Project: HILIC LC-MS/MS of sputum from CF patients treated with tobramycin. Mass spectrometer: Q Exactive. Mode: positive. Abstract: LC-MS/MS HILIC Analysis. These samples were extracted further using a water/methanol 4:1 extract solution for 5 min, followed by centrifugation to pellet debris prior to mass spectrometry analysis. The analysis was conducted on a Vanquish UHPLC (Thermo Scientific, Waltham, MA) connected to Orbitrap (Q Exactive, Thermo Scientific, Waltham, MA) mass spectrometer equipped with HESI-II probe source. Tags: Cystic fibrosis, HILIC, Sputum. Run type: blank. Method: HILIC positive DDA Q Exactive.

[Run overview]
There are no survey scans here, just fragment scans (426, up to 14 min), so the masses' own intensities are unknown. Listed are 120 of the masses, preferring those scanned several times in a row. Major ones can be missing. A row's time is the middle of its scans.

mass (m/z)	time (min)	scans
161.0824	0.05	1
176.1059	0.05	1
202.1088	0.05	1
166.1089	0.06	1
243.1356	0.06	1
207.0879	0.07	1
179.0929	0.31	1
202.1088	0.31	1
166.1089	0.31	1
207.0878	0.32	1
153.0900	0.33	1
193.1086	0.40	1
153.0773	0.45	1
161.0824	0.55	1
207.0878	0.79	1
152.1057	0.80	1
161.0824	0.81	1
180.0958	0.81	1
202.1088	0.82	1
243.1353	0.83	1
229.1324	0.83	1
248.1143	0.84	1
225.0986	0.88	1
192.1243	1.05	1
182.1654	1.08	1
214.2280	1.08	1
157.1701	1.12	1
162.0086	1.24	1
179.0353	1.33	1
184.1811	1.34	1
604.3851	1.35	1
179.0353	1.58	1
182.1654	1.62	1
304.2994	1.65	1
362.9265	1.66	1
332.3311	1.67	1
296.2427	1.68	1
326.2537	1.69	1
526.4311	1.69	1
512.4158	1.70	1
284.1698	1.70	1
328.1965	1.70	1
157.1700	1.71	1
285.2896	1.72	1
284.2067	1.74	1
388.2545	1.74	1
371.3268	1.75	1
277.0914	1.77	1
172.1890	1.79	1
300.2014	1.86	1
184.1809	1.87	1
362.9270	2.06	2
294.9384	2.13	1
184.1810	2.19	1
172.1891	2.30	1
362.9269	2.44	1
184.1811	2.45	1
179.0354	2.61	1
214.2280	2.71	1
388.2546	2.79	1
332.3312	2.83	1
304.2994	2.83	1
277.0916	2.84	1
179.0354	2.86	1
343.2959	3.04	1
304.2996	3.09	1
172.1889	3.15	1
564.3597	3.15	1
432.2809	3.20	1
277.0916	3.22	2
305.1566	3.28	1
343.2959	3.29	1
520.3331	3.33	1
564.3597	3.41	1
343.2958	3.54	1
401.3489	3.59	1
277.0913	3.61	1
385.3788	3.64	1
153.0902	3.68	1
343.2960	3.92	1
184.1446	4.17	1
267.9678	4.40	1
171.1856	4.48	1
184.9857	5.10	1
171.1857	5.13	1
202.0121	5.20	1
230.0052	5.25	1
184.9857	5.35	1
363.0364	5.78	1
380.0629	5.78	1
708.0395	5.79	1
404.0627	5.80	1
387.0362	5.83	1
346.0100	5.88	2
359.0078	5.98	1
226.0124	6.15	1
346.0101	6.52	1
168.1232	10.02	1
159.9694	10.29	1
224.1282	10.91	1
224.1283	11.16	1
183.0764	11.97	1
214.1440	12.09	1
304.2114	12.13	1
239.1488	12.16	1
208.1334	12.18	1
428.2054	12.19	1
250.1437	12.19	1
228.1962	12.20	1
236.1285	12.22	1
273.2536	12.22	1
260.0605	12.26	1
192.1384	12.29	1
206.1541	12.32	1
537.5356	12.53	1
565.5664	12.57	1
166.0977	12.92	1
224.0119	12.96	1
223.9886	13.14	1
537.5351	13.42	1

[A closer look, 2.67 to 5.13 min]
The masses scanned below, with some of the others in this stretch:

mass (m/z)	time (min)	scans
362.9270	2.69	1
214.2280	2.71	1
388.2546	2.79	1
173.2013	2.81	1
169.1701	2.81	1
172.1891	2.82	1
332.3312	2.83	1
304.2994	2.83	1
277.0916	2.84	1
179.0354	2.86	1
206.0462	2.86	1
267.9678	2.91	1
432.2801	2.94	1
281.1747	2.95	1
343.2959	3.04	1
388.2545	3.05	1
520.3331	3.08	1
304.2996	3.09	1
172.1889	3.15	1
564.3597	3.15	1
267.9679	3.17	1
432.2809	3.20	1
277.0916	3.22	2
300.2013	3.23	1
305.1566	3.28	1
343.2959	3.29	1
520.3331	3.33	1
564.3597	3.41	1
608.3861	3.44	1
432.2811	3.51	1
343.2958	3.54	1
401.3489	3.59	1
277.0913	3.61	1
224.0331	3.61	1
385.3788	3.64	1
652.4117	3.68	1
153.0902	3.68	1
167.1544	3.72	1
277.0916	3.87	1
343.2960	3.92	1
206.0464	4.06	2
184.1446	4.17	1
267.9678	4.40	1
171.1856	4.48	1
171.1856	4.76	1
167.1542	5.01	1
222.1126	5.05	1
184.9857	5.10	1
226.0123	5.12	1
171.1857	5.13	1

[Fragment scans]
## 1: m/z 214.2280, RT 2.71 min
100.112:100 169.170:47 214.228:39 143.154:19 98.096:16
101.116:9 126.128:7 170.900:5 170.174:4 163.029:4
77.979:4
Likely formula C12H27N3 ([M+H]+, ion C12H28N3+).
Peak assignments: 98.096: C6H12N+; 100.112: C6H14N+; 126.128: C8H16N+ loss of C4H12N2; 143.154: C8H19N2+ loss of C4H9N; 169.170: C10H21N2+ loss of C2H7N; 214.228: C12H28N3+ precursor

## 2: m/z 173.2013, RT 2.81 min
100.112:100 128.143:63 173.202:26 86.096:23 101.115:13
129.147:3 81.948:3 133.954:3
Likely formula C10H24N2 ([M+H]+, ion C10H25N2+). Likely class: Organonitrogen compounds.
Peak assignments: 86.096: C5H12N+ loss of C5H13N; 100.112: C6H14N+ loss of C4H11N; 128.143: C8H18N+ loss of C2H7N; 173.202: C10H25N2+ precursor
Chance of each structure for C10H24N2 [M+H]+: 0.14 1-N,1-N,3-N-triethylbutane-1,3-diamine, CCNC(C)CCN(CC)CC; 0.86 something else

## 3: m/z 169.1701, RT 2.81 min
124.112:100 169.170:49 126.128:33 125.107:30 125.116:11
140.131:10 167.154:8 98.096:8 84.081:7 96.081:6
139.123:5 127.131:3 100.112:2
Likely formula C10H20N2 ([M+H]+, ion C10H21N2+).
Peak assignments: 84.081: C5H10N+ loss of C5H11N; 96.081: C6H10N+ loss of C4H11N; 98.096: C6H12N+ loss of C4H9N; 124.112: C8H14N+ loss of C2H7N; 125.107: C7H13N2+ loss of C3H8; 126.128: C8H16N+ loss of C2H5N; 139.123: C8H15N2+ loss of C2H6; 169.170: C10H21N2+ precursor

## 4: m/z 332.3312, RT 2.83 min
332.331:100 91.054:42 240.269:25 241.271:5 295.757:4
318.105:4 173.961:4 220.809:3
[M]+ of C23H42N: Benzyl-dimethyl-tetradecylammonium, CCCCCCCCCCCCCC[N+](C)(C)Cc1ccccc1, or an isomer much like it.
Peak assignments: 91.054: C7H7+; 240.269: C16H34N+ loss of C7H8; 332.331: C23H42N+ precursor

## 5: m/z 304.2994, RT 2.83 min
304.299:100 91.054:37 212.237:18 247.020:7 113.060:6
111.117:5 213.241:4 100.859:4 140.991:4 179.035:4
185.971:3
Ion formula C21H38N+; adduct and structure open. This scan alone may not settle the call.
Peak assignments: 91.054: C7H7+; 111.117: C8H15+; 212.237: C14H30N+ loss of C7H8; 304.299: C21H38N+ precursor

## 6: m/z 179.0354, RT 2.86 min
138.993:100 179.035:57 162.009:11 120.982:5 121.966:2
Reads as iron adduct ion (FeC3H13N3O2+).

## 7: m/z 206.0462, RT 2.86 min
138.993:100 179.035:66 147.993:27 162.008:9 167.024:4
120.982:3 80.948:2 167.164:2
Reads as iron adduct ion (FeC4H14N4O2+).

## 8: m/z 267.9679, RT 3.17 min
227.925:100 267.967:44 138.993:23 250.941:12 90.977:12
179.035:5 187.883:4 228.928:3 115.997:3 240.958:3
Likely inorganic or metal-containing ion.

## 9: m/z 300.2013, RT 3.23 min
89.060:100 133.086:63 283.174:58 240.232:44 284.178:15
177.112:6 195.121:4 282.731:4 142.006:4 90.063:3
Likely Hexaethylene glycol, OCCOCCOCCOCCOCCOCCO or a close isomer (C12H26O7, [M+NH4]+). Likely class: Organooxygen compounds.
Peak assignments: 89.060: C4H9O2+; 133.086: C6H13O3+; 283.174: C12H27O7+ loss of NH3
Chance of each structure for C12H26O7 [M+NH4]+: 0.39 Hexaethylene glycol, OCCOCCOCCOCCOCCOCCO; 0.61 something else

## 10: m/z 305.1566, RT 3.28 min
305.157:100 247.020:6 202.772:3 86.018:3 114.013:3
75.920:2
Comes out with scan 9, and the two masses fit one molecule, C12H26O7, as [M+NH4]+ there and [M+Na]+ here. That would make the ion C12H26NaO7+.

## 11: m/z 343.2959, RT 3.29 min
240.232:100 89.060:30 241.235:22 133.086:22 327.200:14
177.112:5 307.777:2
Ion formula C19H39N2O3+; adduct and structure open. Likely class: Carboxylic acids and derivatives.
Peak assignments: 240.232: C15H30NO+

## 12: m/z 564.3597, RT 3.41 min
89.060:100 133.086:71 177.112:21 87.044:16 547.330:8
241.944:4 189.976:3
Formula C24H50O13, ion [M+NH4]+. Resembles dodecaethylene glycol (OCCOCCOCCOCCOCCOCCOCCOCCOCCOCCOCCOCCO) but not peak for peak; possibly an isomer.
Peak assignments: 87.044: C4H7O2+; 89.060: C4H9O2+; 133.086: C6H13O3+; 177.112: C8H17O4+

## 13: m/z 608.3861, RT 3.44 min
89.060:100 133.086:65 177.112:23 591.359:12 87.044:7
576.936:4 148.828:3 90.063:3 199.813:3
Formula C26H54O14, ion [M+NH4]+. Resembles HO-PEG13-OH (C(COCCOCCOCCOCCOCCOCCOCCOCCO)OCCOCCOCCOCCO) but not peak for peak; possibly an isomer.
Peak assignments: 87.044: C4H7O2+; 89.060: C4H9O2+; 133.086: C6H13O3+; 177.112: C8H17O4+

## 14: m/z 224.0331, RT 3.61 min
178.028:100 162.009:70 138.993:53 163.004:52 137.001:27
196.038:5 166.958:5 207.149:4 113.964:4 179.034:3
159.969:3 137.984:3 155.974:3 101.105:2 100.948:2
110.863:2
Reads as iron adduct ion (FeC4H14N3O4+).

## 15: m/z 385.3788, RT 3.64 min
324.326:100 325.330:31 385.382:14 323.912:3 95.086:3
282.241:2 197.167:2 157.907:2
Tentatively N,N-dimethyl-3-(octadecanoylamino)propan-1-amine oxide, CCCCCCCCCCCCCCCCCC(=O)NCCC[N+](C)(C)[O-] or a related isomer (C23H48N2O2, [M+H]+). Likely class: Fatty Acyls.
Peak assignments: 324.326: C21H42NO+ loss of C2H7NO; 385.382: C23H49N2O2+ precursor

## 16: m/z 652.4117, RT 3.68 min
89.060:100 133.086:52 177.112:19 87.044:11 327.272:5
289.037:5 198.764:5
Likely HO-PEG14-OH, OCCOCCOCCOCCOCCOCCOCCOCCOCCOCCOCCOCCOCCOCCO (C28H58O15, [M+NH4]+).
Peak assignments: 87.044: C4H7O2+; 89.060: C4H9O2+ (piece *CCOCCO); 133.086: C6H13O3+ (piece *CCOCCOCCO); 177.112: C8H17O4+ (piece *CCOCCOCCOCCO)
Chance of each structure for C28H58O15 [M+NH4]+: 0.85 HO-PEG14-OH, OCCOCCOCCOCCOCCOCCOCCOCCOCCOCCOCCOCCOCCOCCO; 0.15 something else

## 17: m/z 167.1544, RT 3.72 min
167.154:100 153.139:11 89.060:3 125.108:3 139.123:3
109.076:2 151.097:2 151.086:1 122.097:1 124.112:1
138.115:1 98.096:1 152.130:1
Ion formula C10H19N2+; adduct and structure open.
Peak assignments: 98.096: C6H12N+ loss of C4H7N; 109.076: C6H9N2+ loss of C4H10; 122.097: C8H12N+ loss of C2H7N; 124.112: C8H14N+ loss of C2H5N; 125.108: C7H13N2+ loss of C3H6; 139.123: C8H15N2+ loss of C2H4; 153.139: C9H17N2+ loss of CH2; 167.154: C10H19N2+ precursor

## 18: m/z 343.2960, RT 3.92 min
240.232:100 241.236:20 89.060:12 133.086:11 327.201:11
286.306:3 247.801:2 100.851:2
Ion formula C19H39N2O3+; adduct and structure open.
Peak assignments: 240.232: C15H30NO+

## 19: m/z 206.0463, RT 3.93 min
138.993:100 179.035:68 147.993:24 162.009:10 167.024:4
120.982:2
Reads as iron adduct ion (FeC4H14N4O2+).

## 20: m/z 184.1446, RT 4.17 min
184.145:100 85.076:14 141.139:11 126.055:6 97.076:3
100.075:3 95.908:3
Best ion formula, uncertain: C9H18N3O+.
Peak assignments: 85.076: C4H9N2+ loss of C5H9NO; 97.076: C5H9N2+ loss of C4H9NO; 100.075: C5H10NO+ loss of C4H8N2; 141.139: C8H17N2+ loss of HNCO; 184.145: C9H18N3O+ precursor
Chance of each structure for C9H17N3O [M+H]+: 0.18 CCCCN1CCCN=C1C=NO; 0.82 something else

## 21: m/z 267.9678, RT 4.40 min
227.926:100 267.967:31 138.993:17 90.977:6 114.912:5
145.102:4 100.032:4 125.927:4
Likely inorganic or metal-containing ion.

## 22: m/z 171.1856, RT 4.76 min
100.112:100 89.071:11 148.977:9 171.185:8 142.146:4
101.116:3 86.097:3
Likely formula C10H22N2 ([M+H]+, ion C10H23N2+).
Peak assignments: 100.112: C6H14N+ loss of C4H9N; 171.185: C10H23N2+ precursor

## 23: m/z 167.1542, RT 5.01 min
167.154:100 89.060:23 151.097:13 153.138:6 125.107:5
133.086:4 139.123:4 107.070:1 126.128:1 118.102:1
Best ion formula, uncertain: C10H19N2+. This scan alone may not settle the call.

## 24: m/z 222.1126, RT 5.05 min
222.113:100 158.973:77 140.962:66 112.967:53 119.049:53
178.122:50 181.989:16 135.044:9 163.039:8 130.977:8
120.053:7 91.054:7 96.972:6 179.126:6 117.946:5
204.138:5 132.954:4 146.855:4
Best ion formula, uncertain: C12H16NO3+.

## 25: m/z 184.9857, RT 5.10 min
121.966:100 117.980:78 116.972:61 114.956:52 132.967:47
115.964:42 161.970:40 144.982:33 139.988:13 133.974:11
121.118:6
Likely inorganic or metal-containing ion.

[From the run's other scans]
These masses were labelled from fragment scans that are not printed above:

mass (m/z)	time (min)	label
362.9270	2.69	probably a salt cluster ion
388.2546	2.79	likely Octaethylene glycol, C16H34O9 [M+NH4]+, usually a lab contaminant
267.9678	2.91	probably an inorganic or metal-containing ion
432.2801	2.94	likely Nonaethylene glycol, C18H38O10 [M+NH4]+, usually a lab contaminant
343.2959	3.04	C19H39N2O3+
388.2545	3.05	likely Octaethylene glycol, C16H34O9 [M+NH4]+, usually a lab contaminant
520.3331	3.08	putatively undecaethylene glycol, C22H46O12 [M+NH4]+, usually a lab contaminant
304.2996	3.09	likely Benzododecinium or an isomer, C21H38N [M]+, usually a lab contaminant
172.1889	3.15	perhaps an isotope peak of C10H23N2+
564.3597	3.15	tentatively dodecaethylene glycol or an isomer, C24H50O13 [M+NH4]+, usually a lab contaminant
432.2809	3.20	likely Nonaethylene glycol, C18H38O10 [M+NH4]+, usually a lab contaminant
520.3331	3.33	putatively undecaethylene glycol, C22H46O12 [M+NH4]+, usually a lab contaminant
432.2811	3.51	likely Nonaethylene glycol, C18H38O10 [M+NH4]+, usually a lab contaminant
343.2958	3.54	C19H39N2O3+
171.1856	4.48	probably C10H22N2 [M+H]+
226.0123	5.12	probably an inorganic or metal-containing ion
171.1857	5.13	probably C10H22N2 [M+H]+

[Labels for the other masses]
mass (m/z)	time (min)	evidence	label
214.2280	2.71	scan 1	probably C12H27N3 [M+H]+
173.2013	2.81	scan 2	probably C10H24N2 [M+H]+
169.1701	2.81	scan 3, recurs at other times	probably C10H20N2 [M+H]+ (perhaps background, or a peak's tail)
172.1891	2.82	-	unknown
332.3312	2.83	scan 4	Benzyl-dimethyl-tetradecylammonium or an isomer, C23H42N [M]+, usually a lab contaminant
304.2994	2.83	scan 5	probably C21H38N+
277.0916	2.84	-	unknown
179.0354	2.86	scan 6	probably an iron adduct ion
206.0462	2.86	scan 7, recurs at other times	probably an iron adduct ion (perhaps background, or a peak's tail)
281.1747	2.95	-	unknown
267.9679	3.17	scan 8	probably an inorganic or metal-containing ion
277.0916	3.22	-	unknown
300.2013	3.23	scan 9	likely Hexaethylene glycol or an isomer, C12H26O7 [M+NH4]+, usually a lab contaminant
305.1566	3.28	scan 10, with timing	probably [M+Na]+ of the molecule that gives 300.2013 (likely Hexaethylene glycol or an isomer), usually a lab contaminant
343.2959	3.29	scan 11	C19H39N2O3+
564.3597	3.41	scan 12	tentatively dodecaethylene glycol or an isomer, C24H50O13 [M+NH4]+, usually a lab contaminant
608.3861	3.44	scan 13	tentatively HO-PEG13-OH or an isomer, C26H54O14 [M+NH4]+, usually a lab contaminant
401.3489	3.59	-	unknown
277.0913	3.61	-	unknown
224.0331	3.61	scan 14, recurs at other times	probably an iron adduct ion (perhaps background, or a peak's tail)
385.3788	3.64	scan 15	tentatively N,N-dimethyl-3-(octadecanoylamino)propan-1-amine oxide or an isomer, C23H48N2O2 [M+H]+, usually a lab contaminant
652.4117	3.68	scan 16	likely HO-PEG14-OH, C28H58O15 [M+NH4]+, usually a lab contaminant
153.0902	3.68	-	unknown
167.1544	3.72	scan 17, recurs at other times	C10H19N2+ (perhaps background, or a peak's tail)
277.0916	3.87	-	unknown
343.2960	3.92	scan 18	C19H39N2O3+
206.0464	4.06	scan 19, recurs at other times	probably an iron adduct ion (perhaps background, or a peak's tail)
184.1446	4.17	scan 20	tentatively C9H18N3O+
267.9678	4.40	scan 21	probably an inorganic or metal-containing ion
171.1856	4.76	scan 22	probably C10H22N2 [M+H]+
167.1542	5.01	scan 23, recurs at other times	tentatively C10H19N2+ (perhaps background, or a peak's tail)
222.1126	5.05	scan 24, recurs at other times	tentatively C12H16NO3+ (perhaps background, or a peak's tail)
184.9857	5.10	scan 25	probably an inorganic or metal-containing ion

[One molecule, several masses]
- At 3.23 min, 2 masses probably come from one molecule, likely Hexaethylene glycol or an isomer (C12H26O7), usually a lab contaminant: 300.2013 [M+NH4]+ and 305.1566 [M+Na]+.